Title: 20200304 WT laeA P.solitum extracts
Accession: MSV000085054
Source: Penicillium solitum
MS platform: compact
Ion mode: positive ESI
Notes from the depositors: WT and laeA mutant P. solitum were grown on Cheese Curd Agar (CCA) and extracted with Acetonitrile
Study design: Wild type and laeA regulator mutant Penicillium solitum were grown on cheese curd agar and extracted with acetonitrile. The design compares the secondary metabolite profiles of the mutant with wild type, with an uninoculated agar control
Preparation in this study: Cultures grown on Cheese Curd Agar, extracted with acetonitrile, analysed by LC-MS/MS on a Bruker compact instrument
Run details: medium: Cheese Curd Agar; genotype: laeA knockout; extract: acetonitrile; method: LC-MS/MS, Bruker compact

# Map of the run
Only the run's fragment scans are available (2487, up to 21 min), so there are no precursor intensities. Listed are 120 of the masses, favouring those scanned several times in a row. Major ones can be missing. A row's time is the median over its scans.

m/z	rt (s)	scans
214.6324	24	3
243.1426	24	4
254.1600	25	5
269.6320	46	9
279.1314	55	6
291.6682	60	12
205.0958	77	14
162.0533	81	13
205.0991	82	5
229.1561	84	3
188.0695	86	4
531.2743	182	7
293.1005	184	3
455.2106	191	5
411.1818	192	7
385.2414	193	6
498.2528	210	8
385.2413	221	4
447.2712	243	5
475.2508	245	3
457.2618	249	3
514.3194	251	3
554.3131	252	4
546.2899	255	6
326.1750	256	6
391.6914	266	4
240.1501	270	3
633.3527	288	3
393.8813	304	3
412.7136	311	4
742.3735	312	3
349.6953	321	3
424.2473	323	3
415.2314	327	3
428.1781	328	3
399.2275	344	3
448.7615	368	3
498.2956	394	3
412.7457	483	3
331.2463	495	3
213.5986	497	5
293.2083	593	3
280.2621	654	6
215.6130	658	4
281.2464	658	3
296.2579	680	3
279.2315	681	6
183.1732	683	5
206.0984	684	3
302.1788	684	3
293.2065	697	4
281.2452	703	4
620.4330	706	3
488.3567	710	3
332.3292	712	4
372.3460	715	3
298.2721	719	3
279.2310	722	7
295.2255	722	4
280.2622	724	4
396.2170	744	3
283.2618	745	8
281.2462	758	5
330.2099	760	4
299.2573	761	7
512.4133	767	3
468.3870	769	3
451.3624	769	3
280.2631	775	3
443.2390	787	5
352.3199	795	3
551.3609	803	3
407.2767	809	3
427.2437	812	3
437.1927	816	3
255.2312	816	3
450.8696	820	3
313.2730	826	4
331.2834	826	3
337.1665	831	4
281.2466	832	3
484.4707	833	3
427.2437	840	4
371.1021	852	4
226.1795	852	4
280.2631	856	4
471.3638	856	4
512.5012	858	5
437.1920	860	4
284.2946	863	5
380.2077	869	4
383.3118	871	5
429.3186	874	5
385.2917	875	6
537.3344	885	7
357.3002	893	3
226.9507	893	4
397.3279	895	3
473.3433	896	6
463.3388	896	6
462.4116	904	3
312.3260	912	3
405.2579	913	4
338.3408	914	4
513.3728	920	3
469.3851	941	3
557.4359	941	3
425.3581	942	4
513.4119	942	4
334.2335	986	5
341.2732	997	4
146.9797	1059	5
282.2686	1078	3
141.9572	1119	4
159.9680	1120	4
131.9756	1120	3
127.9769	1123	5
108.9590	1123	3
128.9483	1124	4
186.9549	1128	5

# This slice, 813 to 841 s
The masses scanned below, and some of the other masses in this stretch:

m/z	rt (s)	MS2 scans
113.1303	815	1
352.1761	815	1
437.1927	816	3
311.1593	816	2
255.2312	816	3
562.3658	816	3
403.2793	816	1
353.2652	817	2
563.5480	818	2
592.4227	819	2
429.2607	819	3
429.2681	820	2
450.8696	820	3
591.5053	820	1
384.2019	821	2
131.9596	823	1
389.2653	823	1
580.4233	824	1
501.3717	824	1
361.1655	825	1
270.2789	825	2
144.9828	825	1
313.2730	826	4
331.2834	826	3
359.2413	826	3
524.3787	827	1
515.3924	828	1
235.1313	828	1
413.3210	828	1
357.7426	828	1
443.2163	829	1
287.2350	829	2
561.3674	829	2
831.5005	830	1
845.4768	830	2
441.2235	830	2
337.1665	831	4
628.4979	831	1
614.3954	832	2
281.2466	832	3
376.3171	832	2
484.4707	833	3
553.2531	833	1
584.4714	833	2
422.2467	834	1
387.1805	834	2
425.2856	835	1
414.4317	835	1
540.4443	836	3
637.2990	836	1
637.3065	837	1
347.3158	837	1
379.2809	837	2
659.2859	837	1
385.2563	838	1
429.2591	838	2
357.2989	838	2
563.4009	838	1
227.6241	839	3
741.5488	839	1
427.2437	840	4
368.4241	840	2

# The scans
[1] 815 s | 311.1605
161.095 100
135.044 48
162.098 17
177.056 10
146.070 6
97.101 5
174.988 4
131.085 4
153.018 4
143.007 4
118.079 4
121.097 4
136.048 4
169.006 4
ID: [M+H]+ of C20H22O3: Avobenzone, COc1ccc(C(=O)CC(=O)c2ccc(C(C)(C)C)cc2)cc1.
Candidates for C20H22O3 [M+H]+, with the chance of each: Avobenzone, COc1ccc(C(=O)CC(=O)c2ccc(C(C)(C)C)cc2)cc1 (0.92); other (0.08)

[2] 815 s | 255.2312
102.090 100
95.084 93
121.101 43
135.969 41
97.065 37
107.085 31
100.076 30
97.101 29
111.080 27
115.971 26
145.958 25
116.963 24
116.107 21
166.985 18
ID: Ion formula probably C16H31O2+. Much of the strong signal is not assigned to this ion.

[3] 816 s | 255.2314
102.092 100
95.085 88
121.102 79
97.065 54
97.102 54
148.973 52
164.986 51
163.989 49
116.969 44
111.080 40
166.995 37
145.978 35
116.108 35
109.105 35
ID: Ion formula probably C16H31O2+. Much of the strong signal is not assigned to this ion.

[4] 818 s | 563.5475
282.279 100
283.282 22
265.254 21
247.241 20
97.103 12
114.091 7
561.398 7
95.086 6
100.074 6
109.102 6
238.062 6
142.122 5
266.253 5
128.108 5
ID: Ion formula C36H71N2O2+; adduct and structure open. Likely class: Fatty Acyls.

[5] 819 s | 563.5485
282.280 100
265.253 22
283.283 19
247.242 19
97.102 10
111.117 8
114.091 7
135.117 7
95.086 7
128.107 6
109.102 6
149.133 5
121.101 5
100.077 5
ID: Ion formula C36H71N2O2+; adduct and structure open. Likely class: Fatty Acyls.

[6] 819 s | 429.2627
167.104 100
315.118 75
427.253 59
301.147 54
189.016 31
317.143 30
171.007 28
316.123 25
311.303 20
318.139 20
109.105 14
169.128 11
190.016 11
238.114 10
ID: Ion formula probably C24H38NaO5+. This scan alone may not settle the call.

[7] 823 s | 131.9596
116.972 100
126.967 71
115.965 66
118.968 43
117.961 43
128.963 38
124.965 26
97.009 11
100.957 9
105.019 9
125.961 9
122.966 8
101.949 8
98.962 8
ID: Likely inorganic or metal-containing ion.

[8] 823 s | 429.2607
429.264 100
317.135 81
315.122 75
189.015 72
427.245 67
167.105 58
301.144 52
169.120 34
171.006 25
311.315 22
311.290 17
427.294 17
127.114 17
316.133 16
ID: Ion formula probably C24H38NaO5+.

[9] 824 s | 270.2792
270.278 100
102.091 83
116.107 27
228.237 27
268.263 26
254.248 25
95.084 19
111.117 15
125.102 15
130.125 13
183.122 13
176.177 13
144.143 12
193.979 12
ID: Ion formula probably C17H36NO+.

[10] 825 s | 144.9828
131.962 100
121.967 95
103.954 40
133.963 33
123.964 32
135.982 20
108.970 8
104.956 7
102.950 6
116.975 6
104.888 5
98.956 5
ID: Ion formula probably C5H2N2NaS+. This spectrum alone may not be enough to confirm it. Much of the strong signal is not assigned to this ion.

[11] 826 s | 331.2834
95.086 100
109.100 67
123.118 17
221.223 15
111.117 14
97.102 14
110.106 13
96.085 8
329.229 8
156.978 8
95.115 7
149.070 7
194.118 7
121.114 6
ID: Likely formula C19H38O4 ([M+H]+, ion C19H39O4+).

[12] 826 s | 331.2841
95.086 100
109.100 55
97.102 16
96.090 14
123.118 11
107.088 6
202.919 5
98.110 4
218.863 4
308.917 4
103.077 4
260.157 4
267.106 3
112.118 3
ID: Likely formula C19H38O4 ([M+H]+, ion C19H39O4+).

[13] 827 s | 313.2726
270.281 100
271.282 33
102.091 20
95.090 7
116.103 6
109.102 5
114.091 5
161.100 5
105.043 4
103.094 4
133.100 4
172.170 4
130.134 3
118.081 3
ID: Ion formula C19H37O3+; adduct and structure open. Another ion of the same compound would help confirm this. Much of the strong signal is not assigned to this ion.

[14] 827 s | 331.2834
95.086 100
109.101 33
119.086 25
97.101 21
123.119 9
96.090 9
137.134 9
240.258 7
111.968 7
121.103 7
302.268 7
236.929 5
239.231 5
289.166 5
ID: Ion formula probably C19H39O4+.

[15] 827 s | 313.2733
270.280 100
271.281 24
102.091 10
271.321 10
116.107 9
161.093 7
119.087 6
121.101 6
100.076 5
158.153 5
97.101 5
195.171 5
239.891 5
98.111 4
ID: Ion formula probably C19H37O3+. Another ion of the same compound would help confirm this. Much of the strong signal is not assigned to this ion.

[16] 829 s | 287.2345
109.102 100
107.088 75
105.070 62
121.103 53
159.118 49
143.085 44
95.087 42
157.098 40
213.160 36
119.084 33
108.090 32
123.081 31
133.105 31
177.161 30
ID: Ion formula C20H31O+; adduct and structure open. Much of the strong signal is not assigned to this ion.

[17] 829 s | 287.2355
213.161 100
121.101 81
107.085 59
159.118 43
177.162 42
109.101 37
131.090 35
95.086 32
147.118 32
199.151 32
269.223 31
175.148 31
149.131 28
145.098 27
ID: Ion formula C20H31O+; adduct and structure open. Much of the strong signal is not assigned to this ion.

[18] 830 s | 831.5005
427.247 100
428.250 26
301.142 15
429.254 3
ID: Ion formula C48H72NaO10+; adduct and structure open. Likely class: Benzene and substituted derivatives.

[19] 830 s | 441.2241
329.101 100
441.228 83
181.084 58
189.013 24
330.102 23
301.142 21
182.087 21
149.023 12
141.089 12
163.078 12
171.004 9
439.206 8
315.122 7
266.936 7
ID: Ion formula probably C24H34NaO6+.

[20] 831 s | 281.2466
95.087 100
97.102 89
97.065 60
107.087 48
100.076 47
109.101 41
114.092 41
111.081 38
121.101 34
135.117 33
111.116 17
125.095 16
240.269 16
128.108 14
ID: Ion formula C18H33O2+; adduct and structure open.

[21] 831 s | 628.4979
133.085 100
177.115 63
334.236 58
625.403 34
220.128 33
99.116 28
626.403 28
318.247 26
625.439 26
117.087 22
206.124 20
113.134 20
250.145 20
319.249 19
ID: Ion formula probably C32H70NO10+.

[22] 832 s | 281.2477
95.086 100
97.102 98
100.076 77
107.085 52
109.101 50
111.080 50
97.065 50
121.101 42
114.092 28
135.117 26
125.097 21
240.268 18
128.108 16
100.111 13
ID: Likely formula C18H32O2 ([M+H]+, ion C18H33O2+).

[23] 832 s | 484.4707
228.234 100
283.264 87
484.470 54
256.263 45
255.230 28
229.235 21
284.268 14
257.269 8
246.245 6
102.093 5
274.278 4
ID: Ion formula probably C30H62NO3+.
Candidates for C30H61NO3 [M+H]+, with the chance of each: CCCCCCCCCCCCCCCC(=O)OCCN(CCO)CCCCCCCCCC (in silico) (0.10); other (0.90)

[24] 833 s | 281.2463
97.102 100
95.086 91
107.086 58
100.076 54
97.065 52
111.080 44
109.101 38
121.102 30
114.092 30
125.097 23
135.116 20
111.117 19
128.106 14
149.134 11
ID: Ion formula C18H33O2+; adduct and structure open.

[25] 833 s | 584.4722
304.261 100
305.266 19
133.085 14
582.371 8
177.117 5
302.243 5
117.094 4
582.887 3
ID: [M+NH4]+ of C30H62O9; a weak lead is CCCCCCCCCCCCCCOCCOCCOCCOCCOCCOCCOCCOCCO or something close to it.

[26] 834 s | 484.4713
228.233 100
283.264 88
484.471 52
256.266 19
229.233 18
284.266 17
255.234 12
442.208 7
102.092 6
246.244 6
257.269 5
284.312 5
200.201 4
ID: Ion formula probably C30H62NO3+.
Candidates for C30H61NO3 [M+H]+, with the chance of each: CCCCCCCCCCCCCCCC(=O)OCCN(CCO)CCCCCCCCCC (in silico) (0.10); other (0.90)

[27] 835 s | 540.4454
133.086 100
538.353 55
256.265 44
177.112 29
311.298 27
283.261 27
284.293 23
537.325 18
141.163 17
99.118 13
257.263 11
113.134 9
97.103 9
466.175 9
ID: Ion formula probably C28H62NO8+.

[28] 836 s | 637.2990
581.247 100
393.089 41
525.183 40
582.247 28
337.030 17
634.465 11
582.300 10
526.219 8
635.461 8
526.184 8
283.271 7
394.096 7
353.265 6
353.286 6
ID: Ion formula probably C33H51O8P2+.
Candidates for C33H50O8P2 [M+H]+, with the chance of each: CC(C)(C)c1ccc(OP2(=O)OCC3(CO2)COP(=O)(Oc2ccc(C(C)(C)C)cc2C(C)(C)C)OC3)c(C(C)(C)C)c1 (0.47); other (0.53)

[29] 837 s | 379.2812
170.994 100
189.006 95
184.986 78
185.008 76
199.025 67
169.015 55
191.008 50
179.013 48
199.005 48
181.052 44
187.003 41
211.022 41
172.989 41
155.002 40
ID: Ion formula C21H40NaO4+; adduct and structure open. Another ion of the same compound would help confirm this. Much of the strong signal is not assigned to this ion.

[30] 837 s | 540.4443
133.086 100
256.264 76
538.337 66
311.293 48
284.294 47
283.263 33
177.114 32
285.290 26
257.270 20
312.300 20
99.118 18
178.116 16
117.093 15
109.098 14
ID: Ion formula probably C28H62NO8+.

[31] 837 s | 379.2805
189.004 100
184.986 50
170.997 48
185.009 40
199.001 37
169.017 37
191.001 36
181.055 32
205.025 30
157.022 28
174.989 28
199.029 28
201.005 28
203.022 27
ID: Ion formula C21H40NaO4+; adduct and structure open. Another ion of the same compound would help confirm this. Much of the strong signal is not assigned to this ion.

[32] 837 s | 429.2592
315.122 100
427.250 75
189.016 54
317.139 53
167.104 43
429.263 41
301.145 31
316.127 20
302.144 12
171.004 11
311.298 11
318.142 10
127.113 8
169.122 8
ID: Likely formula C24H38O5 ([M+Na]+, ion C24H38NaO5+).

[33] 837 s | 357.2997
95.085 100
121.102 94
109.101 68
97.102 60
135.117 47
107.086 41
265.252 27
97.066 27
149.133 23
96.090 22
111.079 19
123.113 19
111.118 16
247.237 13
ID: Likely formula C21H40O4 ([M+H]+, ion C21H41O4+). Likely class: Glycerolipids.

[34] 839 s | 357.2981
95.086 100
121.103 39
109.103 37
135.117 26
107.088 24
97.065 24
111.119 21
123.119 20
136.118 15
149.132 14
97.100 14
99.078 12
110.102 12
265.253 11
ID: Ion formula C21H41O4+; adduct and structure open.

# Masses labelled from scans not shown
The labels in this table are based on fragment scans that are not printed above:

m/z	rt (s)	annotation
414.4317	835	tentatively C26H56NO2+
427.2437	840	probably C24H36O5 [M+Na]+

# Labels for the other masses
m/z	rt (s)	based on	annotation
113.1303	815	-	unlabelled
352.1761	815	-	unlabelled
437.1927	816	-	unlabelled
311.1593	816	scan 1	Avobenzone, C20H22O3 [M+H]+
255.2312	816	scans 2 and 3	tentatively C16H31O2+ (the spectrum may be mixed)
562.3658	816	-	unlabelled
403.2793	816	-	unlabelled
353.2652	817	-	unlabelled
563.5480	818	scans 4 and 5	C36H71N2O2+
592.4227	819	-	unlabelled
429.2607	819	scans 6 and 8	tentatively C24H38NaO5+
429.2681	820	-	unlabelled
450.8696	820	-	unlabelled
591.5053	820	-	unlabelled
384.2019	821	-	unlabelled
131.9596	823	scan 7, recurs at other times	probably an inorganic or metal-containing ion (perhaps background, or a peak's tail)
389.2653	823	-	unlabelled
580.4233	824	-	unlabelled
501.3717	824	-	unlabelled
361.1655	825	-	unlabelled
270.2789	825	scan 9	tentatively C17H36NO+
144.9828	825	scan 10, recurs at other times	tentatively C5H2N2NaS+ (the spectrum may be mixed) (perhaps background, or a peak's tail)
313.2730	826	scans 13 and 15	probably C19H37O3+ (the spectrum may be mixed)
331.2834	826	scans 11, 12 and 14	probably C19H38O4 [M+H]+
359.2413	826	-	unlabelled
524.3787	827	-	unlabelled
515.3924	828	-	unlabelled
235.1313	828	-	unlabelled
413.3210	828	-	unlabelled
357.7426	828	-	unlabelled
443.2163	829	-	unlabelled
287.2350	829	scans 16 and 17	probably C20H31O+ (the spectrum may be mixed)
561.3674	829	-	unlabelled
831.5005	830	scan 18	C48H72NaO10+
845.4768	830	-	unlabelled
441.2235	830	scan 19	tentatively C24H34NaO6+
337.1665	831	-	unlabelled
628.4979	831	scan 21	tentatively C32H70NO10+
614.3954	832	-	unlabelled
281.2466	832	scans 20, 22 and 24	probably C18H32O2 [M+H]+
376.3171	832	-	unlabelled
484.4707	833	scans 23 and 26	tentatively C30H62NO3+
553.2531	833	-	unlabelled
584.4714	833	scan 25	tentatively CCCCCCCCCCCCCCOCCOCCOCCOCCOCCOCCOCCOCCO or an isomer, C30H62O9 [M+NH4]+, usually a lab contaminant
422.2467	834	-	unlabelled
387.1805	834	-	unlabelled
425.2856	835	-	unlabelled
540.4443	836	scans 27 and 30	tentatively C28H62NO8+
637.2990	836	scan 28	tentatively C33H51O8P2+
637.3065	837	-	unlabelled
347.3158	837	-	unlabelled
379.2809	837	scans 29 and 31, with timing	probably [M+Na]+ of the molecule that gives 357.2989 (C21H40O4)
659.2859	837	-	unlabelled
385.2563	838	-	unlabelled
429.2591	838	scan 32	probably C24H38O5 [M+Na]+
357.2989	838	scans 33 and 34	probably C21H40O4 [M+H]+
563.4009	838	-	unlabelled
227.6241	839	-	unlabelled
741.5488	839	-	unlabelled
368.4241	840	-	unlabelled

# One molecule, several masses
- At 838 s, 2 masses probably come from one molecule, C21H40O4: 357.2989 [M+H]+ and 379.2809 [M+Na]+.